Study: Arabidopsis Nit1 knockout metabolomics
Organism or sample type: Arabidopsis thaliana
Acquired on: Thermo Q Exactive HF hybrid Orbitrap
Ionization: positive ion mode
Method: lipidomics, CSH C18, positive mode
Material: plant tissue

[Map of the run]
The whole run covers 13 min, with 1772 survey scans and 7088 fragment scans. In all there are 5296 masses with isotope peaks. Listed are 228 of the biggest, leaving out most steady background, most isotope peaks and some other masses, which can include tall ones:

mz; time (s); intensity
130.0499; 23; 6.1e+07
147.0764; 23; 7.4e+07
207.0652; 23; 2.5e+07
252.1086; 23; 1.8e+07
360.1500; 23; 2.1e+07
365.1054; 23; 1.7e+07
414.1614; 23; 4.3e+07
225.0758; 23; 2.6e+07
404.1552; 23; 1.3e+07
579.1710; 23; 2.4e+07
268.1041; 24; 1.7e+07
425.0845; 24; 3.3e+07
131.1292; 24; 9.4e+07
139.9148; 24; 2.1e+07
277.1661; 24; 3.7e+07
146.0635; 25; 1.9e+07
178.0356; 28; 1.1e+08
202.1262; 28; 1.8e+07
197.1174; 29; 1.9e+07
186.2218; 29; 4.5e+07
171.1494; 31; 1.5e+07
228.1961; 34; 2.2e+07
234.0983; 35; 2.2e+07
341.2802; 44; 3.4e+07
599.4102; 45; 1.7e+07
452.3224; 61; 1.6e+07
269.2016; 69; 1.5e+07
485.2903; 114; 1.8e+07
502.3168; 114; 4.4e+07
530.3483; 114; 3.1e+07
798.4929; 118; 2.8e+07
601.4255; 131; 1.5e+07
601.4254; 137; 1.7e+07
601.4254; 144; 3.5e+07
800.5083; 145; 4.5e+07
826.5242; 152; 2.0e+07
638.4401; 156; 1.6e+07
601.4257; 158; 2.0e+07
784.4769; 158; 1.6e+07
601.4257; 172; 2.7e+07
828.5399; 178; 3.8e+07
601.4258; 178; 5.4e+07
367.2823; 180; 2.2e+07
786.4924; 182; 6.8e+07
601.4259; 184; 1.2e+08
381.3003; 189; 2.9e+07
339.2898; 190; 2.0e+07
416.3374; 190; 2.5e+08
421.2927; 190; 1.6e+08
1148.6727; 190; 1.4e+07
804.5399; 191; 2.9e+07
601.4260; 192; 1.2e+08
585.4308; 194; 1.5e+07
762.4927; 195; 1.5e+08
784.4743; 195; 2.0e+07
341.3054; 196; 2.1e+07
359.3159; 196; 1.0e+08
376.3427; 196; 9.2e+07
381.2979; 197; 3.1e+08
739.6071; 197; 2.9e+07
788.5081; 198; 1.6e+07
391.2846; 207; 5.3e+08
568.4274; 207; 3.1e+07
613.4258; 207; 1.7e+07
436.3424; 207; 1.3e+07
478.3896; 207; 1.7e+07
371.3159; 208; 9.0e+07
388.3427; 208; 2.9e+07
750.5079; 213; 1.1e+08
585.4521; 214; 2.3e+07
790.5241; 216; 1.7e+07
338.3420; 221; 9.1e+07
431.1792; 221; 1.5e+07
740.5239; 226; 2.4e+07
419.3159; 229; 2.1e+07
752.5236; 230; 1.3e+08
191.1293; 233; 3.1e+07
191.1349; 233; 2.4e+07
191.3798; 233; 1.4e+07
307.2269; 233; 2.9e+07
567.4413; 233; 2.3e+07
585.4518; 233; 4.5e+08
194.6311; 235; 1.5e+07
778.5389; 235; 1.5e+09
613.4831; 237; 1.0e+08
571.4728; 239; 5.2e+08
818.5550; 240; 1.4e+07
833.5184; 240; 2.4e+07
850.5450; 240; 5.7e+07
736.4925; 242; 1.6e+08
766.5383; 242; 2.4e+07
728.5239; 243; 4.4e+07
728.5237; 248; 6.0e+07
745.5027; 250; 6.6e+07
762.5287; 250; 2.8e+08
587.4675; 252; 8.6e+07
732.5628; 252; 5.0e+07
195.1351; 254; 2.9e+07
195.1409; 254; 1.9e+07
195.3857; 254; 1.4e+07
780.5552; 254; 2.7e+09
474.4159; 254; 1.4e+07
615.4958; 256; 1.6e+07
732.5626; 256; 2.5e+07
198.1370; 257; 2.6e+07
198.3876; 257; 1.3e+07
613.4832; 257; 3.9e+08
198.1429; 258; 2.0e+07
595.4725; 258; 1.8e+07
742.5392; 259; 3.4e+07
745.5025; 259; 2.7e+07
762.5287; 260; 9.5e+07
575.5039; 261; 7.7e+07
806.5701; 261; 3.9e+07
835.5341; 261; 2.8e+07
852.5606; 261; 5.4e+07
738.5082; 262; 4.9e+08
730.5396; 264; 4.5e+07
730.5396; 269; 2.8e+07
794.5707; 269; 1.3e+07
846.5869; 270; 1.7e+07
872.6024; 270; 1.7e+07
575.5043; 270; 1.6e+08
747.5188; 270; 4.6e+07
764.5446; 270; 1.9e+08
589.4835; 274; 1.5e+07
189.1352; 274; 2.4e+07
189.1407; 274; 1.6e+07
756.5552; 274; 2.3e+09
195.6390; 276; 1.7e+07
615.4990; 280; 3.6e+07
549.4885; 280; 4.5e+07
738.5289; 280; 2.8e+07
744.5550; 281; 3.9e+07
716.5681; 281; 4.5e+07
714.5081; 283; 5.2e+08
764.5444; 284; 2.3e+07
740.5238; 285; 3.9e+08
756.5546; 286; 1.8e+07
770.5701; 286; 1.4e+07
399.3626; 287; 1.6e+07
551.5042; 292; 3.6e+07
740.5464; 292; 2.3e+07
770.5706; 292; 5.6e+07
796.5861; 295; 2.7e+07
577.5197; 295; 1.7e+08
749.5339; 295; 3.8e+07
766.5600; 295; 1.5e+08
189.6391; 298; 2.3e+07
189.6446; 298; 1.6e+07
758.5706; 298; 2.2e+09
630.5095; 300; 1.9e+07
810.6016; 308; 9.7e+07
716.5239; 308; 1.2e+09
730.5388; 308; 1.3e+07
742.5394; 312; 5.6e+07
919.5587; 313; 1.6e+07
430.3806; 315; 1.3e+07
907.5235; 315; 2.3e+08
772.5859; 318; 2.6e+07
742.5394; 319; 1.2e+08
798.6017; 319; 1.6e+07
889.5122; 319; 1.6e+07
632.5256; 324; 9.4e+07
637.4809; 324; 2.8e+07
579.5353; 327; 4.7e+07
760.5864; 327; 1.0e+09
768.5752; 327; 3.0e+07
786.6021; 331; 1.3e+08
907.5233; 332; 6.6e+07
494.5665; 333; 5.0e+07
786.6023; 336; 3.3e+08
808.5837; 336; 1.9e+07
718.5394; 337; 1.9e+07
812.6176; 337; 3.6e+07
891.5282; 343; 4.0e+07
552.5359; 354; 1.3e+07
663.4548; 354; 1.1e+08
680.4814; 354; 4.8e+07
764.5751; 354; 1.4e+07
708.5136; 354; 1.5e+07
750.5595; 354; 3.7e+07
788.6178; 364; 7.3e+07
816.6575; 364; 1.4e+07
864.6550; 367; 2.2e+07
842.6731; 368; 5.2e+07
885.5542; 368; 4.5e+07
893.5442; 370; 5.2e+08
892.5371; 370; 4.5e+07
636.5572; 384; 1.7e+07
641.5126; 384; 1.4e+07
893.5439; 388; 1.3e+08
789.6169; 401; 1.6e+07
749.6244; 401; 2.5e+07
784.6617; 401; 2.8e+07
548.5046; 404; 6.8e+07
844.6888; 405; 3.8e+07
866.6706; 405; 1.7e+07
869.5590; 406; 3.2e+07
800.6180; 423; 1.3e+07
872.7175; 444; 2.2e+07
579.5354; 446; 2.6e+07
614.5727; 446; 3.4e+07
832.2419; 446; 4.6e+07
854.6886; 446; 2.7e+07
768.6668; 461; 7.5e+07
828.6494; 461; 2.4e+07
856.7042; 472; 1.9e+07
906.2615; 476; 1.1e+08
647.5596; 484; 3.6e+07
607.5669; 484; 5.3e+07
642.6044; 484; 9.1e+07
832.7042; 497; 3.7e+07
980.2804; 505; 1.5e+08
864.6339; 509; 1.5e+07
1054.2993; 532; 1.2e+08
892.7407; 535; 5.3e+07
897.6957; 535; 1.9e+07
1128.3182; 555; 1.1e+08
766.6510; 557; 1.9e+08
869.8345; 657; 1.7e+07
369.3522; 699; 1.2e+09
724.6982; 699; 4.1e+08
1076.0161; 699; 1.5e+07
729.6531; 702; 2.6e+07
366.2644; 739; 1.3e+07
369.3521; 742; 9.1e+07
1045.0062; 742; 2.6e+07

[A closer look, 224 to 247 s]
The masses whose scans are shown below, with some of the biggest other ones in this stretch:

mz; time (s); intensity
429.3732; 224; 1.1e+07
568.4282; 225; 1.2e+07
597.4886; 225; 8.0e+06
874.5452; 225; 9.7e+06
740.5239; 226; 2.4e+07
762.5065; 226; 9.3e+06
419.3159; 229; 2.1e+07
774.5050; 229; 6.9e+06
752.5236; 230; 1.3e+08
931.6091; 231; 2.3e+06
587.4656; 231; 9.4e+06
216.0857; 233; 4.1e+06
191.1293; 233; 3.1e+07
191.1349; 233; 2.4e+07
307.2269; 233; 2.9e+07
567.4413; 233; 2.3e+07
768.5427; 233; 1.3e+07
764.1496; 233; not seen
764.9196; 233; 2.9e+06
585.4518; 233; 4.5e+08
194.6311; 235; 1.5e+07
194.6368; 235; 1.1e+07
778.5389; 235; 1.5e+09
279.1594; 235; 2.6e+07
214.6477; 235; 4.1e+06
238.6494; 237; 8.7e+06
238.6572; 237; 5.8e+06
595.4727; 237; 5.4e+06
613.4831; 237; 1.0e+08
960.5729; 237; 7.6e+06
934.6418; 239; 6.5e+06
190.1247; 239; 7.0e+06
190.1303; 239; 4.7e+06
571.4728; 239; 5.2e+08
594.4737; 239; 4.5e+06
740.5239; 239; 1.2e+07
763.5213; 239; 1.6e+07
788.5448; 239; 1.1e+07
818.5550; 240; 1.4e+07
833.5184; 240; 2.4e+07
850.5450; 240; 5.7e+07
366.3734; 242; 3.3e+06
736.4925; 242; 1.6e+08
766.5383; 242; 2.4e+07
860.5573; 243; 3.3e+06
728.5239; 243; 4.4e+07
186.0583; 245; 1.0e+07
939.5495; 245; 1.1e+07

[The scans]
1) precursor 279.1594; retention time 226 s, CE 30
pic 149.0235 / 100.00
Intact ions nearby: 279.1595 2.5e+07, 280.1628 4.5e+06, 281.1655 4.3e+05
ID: Tentatively Dibutyl phthalate, CCCCOC(=O)c1ccccc1C(=O)OCCCC or a related isomer (C16H22O4, [M+H]+).
Candidates for C16H22O4 [M+H]+, with the chance of each: Dibutyl phthalate, CCCCOC(=O)c1ccccc1C(=O)OCCCC 0.48; Diisobutyl phthalate, CC(C)COC(=O)c1ccccc1C(=O)OCC(C)C 0.07; Octyl hydrogen phthalate, CCCCCCCCOC(=O)c1ccccc1C(=O)O 0.06; MEHP, CCCCC(CC)COC(=O)c1ccccc1C(=O)O 0.04; something else 0.35
Assigned peaks: 149.0235 C8H5O3+

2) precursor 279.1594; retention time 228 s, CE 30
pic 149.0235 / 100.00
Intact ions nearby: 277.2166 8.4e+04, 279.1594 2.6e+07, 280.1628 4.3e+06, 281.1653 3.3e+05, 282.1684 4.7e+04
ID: Tentatively Dibutyl phthalate, CCCCOC(=O)c1ccccc1C(=O)OCCCC or a related isomer (C16H22O4, [M+H]+). Class: Benzene and substituted derivatives.
Candidates for C16H22O4 [M+H]+, with the chance of each: Dibutyl phthalate, CCCCOC(=O)c1ccccc1C(=O)OCCCC 0.47; Diisobutyl phthalate, CC(C)COC(=O)c1ccccc1C(=O)OCC(C)C 0.10; Octyl hydrogen phthalate, CCCCCCCCOC(=O)c1ccccc1C(=O)O 0.06; something else 0.37
Assigned peaks: 149.0235 C8H5O3+

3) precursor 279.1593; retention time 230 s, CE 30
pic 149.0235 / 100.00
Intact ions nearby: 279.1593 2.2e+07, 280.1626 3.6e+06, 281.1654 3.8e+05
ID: Tentatively Dibutyl phthalate, CCCCOC(=O)c1ccccc1C(=O)OCCCC or a related isomer (C16H22O4, [M+H]+).
Candidates for C16H22O4 [M+H]+, with the chance of each: Dibutyl phthalate, CCCCOC(=O)c1ccccc1C(=O)OCCCC 0.48; Diisobutyl phthalate, CC(C)COC(=O)c1ccccc1C(=O)OCC(C)C 0.07; Octyl hydrogen phthalate, CCCCCCCCOC(=O)c1ccccc1C(=O)O 0.05; MEHP, CCCCC(CC)COC(=O)c1ccccc1C(=O)O 0.04; something else 0.36
Assigned peaks: 149.0235 C8H5O3+

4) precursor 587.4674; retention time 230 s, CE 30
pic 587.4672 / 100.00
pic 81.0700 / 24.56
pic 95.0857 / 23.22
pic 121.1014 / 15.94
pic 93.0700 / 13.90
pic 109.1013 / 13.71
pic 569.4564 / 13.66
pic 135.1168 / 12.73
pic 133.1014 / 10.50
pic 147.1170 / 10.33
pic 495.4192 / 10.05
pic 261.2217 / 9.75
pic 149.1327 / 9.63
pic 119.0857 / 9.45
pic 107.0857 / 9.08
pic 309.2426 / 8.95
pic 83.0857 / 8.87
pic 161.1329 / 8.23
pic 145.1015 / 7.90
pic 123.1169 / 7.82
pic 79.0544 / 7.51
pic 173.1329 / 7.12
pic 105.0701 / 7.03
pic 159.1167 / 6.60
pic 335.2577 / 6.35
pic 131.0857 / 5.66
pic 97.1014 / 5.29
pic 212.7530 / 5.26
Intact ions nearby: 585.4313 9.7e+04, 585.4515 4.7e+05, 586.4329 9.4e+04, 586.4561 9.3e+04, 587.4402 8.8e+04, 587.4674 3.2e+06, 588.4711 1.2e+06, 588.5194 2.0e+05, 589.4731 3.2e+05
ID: Tentative composition C37H63O5+.
Assigned peaks: 587.4672 C37H63O5+ (precursor); 569.4564 C37H61O4+; 495.4192 C34H55O2+; 335.2577 C21H35O3+; 309.2426 C19H33O3+; 261.2217 C18H29O+; 173.1329 C13H17+; 161.1329 C12H17+; 159.1167 C12H15+; 149.1327 C11H17+; 147.1170 C11H15+; 145.1015 C11H13+; 135.1168 C10H15+; 133.1014 C10H13+; 131.0857 C10H11+; 123.1169 C9H15+; 121.1014 C9H13+; 119.0857 C9H11+; 109.1013 C8H13+; 107.0857 C8H11+; 105.0701 C8H9+; 97.1014 C7H13+; 95.0857 C7H11+; 93.0700 C7H9+; 83.0857 C6H11+; 81.0700 C6H9+; 79.0544 C6H7+

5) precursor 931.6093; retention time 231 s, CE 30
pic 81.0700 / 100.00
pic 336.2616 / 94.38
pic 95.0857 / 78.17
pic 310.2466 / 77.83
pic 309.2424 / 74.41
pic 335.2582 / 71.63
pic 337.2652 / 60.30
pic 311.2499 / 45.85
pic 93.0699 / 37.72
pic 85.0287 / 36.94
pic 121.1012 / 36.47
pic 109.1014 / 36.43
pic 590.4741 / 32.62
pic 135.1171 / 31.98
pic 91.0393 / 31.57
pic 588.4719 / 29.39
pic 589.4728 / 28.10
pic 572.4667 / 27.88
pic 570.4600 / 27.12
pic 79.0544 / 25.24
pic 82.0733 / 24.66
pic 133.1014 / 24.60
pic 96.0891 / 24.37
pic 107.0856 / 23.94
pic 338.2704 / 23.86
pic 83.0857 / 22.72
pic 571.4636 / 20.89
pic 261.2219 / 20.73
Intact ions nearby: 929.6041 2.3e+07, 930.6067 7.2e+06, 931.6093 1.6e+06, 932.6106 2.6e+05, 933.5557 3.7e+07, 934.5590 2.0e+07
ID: Fragments with one fitting formula: 135.1171 C10H15+, 133.1014 C10H13+, 121.1012 C9H13+, 109.1014 C8H13+, 107.0856 C8H11+, 95.0857 C7H11+, 93.0699 C7H9+, 91.0393 C3H7O3+, 85.0287 C4H5O2+, 83.0857 C6H11+, 81.0700 C6H9+, 79.0544 C6H7+.

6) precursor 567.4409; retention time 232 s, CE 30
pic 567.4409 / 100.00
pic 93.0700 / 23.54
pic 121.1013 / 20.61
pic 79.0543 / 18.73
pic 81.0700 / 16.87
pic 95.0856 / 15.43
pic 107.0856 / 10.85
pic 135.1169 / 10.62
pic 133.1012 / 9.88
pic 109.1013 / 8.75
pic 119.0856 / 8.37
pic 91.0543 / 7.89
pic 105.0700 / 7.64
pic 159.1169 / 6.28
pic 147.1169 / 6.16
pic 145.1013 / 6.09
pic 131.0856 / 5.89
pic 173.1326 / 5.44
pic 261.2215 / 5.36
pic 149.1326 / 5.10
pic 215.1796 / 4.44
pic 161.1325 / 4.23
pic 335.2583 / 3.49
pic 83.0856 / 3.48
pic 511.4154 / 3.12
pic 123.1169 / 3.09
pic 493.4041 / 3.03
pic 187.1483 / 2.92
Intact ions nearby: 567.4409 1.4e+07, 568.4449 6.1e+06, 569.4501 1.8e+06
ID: Tentative composition C37H59O4+.
Assigned peaks: 567.4409 C37H59O4+ (precursor); 511.4154 C34H55O3+; 493.4041 C34H53O2+; 335.2583 C21H35O3+; 261.2215 C18H29O+; 215.1796 C16H23+; 187.1483 C14H19+; 173.1326 C13H17+; 161.1325 C12H17+; 159.1169 C12H15+; 149.1326 C11H17+; 147.1169 C11H15+; 145.1013 C11H13+; 135.1169 C10H15+; 133.1012 C10H13+; 131.0856 C10H11+; 123.1169 C9H15+; 121.1013 C9H13+; 119.0856 C9H11+; 109.1013 C8H13+; 107.0856 C8H11+; 105.0700 C8H9+; 95.0856 C7H11+; 93.0700 C7H9+; 91.0543 C7H7+; 83.0856 C6H11+; 81.0700 C6H9+; 79.0543 C6H7+

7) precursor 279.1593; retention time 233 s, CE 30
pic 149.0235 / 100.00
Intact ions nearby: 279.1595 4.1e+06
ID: Tentatively Dibutyl phthalate, CCCCOC(=O)c1ccccc1C(=O)OCCCC or a related isomer (C16H22O4, [M+H]+).
Candidates for C16H22O4 [M+H]+, with the chance of each: Dibutyl phthalate, CCCCOC(=O)c1ccccc1C(=O)OCCCC 0.47; Diisobutyl phthalate, CC(C)COC(=O)c1ccccc1C(=O)OCC(C)C 0.11; Octyl hydrogen phthalate, CCCCCCCCOC(=O)c1ccccc1C(=O)O 0.06; something else 0.36
Assigned peaks: 149.0235 C8H5O3+

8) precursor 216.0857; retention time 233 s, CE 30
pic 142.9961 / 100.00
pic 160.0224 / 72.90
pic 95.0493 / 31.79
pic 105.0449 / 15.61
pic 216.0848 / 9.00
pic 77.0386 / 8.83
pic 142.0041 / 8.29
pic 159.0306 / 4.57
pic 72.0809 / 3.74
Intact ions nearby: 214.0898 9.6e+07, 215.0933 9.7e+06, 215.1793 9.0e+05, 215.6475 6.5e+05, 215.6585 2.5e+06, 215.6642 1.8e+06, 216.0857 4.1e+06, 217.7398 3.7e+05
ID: Neutral losses: C4H8 to 160.0224. Fragments with one fitting formula: 105.0449 C6H5N2+, 95.0493 C6H7O+, 77.0386 C6H5+. The spectrum may be mixed.

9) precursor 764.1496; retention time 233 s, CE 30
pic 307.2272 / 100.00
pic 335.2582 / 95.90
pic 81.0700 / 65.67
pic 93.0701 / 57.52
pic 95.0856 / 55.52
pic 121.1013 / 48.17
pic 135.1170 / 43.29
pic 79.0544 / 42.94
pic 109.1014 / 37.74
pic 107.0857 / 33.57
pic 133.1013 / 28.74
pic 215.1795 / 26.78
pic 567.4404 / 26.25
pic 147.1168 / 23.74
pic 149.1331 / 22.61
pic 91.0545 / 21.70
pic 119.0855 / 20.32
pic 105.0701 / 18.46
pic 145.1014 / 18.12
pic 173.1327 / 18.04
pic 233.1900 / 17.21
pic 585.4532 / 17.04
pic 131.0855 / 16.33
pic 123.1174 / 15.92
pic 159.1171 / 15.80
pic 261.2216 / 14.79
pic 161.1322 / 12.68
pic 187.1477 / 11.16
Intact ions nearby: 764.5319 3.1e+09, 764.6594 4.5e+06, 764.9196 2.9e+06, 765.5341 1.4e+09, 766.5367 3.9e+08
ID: Fragments with one fitting formula: 173.1327 C13H17+, 159.1171 C12H15+, 149.1331 C11H17+, 147.1168 C11H15+, 145.1014 C11H13+, 135.1170 C10H15+, 133.1013 C10H13+, 131.0855 C10H11+, 123.1174 C9H15+, 121.1013 C9H13+, 119.0855 C9H11+, 109.1014 C8H13+, 107.0857 C8H11+, 105.0701 C8H9+, 95.0856 C7H11+, 93.0701 C7H9+, 91.0545 C7H7+, 81.0700 C6H9+, 79.0544 C6H7+. Commonly read as 91.0545 (benzyl or tropylium), though other structures fit.

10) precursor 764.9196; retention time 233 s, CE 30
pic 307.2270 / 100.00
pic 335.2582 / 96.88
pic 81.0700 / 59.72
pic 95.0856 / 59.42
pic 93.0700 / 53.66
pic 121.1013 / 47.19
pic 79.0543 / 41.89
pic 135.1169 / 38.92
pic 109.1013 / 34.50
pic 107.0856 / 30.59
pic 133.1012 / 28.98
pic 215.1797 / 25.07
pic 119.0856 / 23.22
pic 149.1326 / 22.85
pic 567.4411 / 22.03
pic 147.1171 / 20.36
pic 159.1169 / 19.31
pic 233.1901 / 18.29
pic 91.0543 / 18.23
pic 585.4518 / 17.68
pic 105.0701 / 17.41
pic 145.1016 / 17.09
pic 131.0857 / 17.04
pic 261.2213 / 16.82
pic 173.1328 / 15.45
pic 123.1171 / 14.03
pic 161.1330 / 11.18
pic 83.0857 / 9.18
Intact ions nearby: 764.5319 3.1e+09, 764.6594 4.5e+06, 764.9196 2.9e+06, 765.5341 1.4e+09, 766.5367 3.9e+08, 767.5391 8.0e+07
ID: Fragments with one fitting formula: 173.1328 C13H17+, 161.1330 C12H17+, 159.1169 C12H15+, 149.1326 C11H17+, 147.1171 C11H15+, 145.1016 C11H13+, 135.1169 C10H15+, 133.1012 C10H13+, 131.0857 C10H11+, 123.1171 C9H15+, 121.1013 C9H13+, 119.0856 C9H11+, 109.1013 C8H13+, 107.0856 C8H11+, 105.0701 C8H9+, 95.0856 C7H11+, 93.0700 C7H9+, 91.0543 C7H7+, 83.0857 C6H11+, 81.0700 C6H9+, 79.0543 C6H7+. Commonly read as 91.0543 (benzyl or tropylium), though other structures fit. The spectrum may be mixed.

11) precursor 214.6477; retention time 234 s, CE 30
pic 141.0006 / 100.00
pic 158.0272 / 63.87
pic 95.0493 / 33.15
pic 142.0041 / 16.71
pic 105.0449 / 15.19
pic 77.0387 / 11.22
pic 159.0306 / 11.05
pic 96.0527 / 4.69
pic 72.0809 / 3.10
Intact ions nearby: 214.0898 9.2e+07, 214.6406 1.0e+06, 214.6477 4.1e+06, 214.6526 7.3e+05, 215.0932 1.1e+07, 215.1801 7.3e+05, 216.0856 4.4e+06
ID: Unassigned. The spectrum may be mixed.

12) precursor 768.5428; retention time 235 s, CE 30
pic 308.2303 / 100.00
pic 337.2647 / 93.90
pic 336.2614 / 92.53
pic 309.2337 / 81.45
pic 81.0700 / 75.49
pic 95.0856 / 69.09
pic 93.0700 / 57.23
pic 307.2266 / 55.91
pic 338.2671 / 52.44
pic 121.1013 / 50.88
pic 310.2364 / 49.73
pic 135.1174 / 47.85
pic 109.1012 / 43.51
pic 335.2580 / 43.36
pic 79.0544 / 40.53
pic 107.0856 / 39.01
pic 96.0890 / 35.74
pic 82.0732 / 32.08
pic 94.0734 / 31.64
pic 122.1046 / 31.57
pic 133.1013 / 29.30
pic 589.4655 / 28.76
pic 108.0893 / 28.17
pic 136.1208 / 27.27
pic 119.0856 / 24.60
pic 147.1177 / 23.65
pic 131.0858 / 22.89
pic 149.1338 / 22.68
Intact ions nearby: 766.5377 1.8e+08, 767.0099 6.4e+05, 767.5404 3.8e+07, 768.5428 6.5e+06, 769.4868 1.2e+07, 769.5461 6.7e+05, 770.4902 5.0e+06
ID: Fragments with one fitting formula: 135.1174 C10H15+, 133.1013 C10H13+, 131.0858 C10H11+, 121.1013 C9H13+, 119.0856 C9H11+, 109.1012 C8H13+, 107.0856 C8H11+, 95.0856 C7H11+, 93.0700 C7H9+, 81.0700 C6H9+, 79.0544 C6H7+.

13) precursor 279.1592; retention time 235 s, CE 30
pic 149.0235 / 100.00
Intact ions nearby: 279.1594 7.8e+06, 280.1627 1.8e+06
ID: Tentatively Dibutyl phthalate, CCCCOC(=O)c1ccccc1C(=O)OCCCC or a related isomer (C16H22O4, [M+H]+).
Candidates for C16H22O4 [M+H]+, with the chance of each: Dibutyl phthalate, CCCCOC(=O)c1ccccc1C(=O)OCCCC 0.48; Diisobutyl phthalate, CC(C)COC(=O)c1ccccc1C(=O)OCC(C)C 0.08; Octyl hydrogen phthalate, CCCCCCCCOC(=O)c1ccccc1C(=O)O 0.06; MEHP, CCCCC(CC)COC(=O)c1ccccc1C(=O)O 0.04; something else 0.34
Assigned peaks: 149.0235 C8H5O3+

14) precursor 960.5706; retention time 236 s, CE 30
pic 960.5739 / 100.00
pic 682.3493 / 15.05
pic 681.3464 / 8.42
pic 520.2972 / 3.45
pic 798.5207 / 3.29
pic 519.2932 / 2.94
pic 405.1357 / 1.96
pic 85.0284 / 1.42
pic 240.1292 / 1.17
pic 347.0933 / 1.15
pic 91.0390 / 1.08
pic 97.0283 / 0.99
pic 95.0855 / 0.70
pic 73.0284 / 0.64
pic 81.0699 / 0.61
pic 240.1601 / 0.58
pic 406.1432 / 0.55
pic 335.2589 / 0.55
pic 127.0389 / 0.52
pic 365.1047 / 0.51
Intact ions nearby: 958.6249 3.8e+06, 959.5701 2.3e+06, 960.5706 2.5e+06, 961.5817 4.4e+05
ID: Fragments with one fitting formula: 97.0283 C5H5O2+, 91.0390 C3H7O3+, 85.0284 C4H5O2+.

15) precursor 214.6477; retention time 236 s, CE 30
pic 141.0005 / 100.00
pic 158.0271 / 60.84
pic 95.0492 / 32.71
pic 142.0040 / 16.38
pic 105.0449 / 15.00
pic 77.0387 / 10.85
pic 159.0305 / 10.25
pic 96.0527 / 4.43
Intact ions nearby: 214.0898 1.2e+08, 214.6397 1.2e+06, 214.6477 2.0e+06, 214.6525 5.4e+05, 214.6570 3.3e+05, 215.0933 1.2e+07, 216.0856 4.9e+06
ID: No annotation. The spectrum may be mixed.

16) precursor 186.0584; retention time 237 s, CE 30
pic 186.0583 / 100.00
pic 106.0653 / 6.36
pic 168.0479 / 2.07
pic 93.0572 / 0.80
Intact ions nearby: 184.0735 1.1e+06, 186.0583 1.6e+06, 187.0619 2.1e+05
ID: Tentative composition C8H12NO2S+. The call may need more than this one scan.
Assigned peaks: 186.0583 C8H12NO2S+ (precursor); 168.0479 C8H10NOS+; 106.0653 C7H8N+; 93.0572 C6H7N+•

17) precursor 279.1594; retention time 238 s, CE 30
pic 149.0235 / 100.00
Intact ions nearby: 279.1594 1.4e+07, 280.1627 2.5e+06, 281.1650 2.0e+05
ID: Tentatively Dibutyl phthalate, CCCCOC(=O)c1ccccc1C(=O)OCCCC or a related isomer (C16H22O4, [M+H]+). Class: Benzene and substituted derivatives.
Candidates for C16H22O4 [M+H]+, with the chance of each: Dibutyl phthalate, CCCCOC(=O)c1ccccc1C(=O)OCCCC 0.48; Diisobutyl phthalate, CC(C)COC(=O)c1ccccc1C(=O)OCC(C)C 0.07; Octyl hydrogen phthalate, CCCCCCCCOC(=O)c1ccccc1C(=O)O 0.06; MEHP, CCCCC(CC)COC(=O)c1ccccc1C(=O)O 0.04; something else 0.35
Assigned peaks: 149.0235 C8H5O3+

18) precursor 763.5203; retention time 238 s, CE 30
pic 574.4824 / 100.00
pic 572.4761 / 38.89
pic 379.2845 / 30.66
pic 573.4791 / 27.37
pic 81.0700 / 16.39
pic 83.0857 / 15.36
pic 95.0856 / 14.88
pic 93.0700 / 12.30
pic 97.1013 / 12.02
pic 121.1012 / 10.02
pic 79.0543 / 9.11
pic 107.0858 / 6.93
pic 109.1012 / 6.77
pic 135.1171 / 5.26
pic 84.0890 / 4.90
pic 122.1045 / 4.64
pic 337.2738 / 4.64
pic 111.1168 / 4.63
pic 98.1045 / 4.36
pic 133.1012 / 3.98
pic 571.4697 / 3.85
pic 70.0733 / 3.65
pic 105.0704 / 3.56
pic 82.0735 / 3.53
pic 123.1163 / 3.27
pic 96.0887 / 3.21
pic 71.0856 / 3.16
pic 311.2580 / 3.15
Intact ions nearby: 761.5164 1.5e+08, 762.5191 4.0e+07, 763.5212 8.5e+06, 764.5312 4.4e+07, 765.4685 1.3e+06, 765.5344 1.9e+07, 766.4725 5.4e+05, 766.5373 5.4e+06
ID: Fragments with one fitting formula: 135.1171 C10H15+, 121.1012 C9H13+, 109.1012 C8H13+, 107.0858 C8H11+, 97.1013 C7H13+, 95.0856 C7H11+, 93.0700 C7H9+, 83.0857 C6H11+, 81.0700 C6H9+, 79.0543 C6H7+.

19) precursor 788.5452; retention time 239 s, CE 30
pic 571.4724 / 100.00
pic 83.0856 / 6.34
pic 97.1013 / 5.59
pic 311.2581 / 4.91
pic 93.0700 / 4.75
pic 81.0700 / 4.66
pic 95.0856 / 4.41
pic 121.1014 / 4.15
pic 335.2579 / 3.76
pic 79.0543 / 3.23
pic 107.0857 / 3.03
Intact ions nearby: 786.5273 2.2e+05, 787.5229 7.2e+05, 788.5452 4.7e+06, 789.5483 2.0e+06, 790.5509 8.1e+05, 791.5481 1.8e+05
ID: Tentative composition C42H79NO10P+.
Assigned peaks: 571.4724 C37H63O4+; 311.2581 C19H35O3+; 121.1014 C9H13+; 97.1013 C7H13+; 95.0856 C7H11+; 93.0700 C7H9+; 83.0856 C6H11+; 81.0700 C6H9+

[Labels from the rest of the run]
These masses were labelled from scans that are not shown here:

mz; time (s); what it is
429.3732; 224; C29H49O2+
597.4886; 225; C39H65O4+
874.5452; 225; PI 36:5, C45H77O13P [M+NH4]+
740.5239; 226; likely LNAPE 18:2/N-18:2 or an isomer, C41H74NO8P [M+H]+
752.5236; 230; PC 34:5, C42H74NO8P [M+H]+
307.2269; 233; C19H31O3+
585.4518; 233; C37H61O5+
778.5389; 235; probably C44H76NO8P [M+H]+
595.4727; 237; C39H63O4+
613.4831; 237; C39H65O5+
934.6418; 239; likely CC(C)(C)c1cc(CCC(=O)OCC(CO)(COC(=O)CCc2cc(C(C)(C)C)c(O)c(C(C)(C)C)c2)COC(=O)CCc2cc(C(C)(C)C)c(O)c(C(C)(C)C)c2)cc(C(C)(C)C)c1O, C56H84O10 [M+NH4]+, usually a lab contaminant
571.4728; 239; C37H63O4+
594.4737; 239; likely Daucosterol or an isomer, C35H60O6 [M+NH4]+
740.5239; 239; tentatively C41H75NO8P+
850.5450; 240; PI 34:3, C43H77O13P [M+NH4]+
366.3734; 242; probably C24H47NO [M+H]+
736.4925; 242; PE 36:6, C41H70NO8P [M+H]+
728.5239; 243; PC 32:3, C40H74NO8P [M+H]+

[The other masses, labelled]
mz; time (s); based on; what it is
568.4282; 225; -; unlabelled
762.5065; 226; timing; probably [M+Na]+ of the molecule that gives 740.5239 (likely LNAPE 18:2/N-18:2 or an isomer)
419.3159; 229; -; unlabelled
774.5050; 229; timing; probably [M+Na]+ of the molecule that gives 752.5236 (PC 34:5)
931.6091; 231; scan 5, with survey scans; probably an isotope peak of 928.6003
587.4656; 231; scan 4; tentatively C37H63O5+
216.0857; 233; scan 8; unlabelled
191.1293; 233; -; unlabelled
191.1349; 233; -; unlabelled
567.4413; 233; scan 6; tentatively C37H59O4+
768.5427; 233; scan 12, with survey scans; probably an isotope peak of 764.5320
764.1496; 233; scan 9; unlabelled
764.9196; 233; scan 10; unlabelled
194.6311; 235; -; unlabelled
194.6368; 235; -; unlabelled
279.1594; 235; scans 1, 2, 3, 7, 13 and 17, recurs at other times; tentatively Dibutyl phthalate or an isomer, C16H22O4 [M+H]+, usually a lab contaminant (perhaps background, or a peak's tail)
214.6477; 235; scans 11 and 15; unlabelled
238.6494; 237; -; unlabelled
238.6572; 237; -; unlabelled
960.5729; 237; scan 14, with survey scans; probably an isotope peak of 959.5715
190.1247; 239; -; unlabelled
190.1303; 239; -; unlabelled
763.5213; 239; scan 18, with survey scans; probably an isotope peak of 760.5133
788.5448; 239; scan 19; tentatively C42H79NO10P+
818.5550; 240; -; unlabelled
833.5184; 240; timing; probably [M+H]+ of the molecule that gives 850.5450 (PI 34:3)
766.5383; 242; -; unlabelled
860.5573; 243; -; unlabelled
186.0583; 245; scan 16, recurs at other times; tentatively C8H12NO2S+ (perhaps background, or a peak's tail)
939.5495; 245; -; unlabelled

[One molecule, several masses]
- At 226 s, 2 masses probably come from one molecule, likely LNAPE 18:2/N-18:2 or an isomer (C41H74NO8P): 740.5239 [M+H]+ and 762.5065 [M+Na]+.
- At 230 s, 2 masses probably come from one molecule, PC 34:5 (C42H74NO8P): 752.5236 [M+H]+ and 774.5050 [M+Na]+.
- At 240 s, 2 masses probably come from one molecule, PI 34:3 (C43H77O13P): 850.5450 [M+NH4]+ and 833.5184 [M+H]+.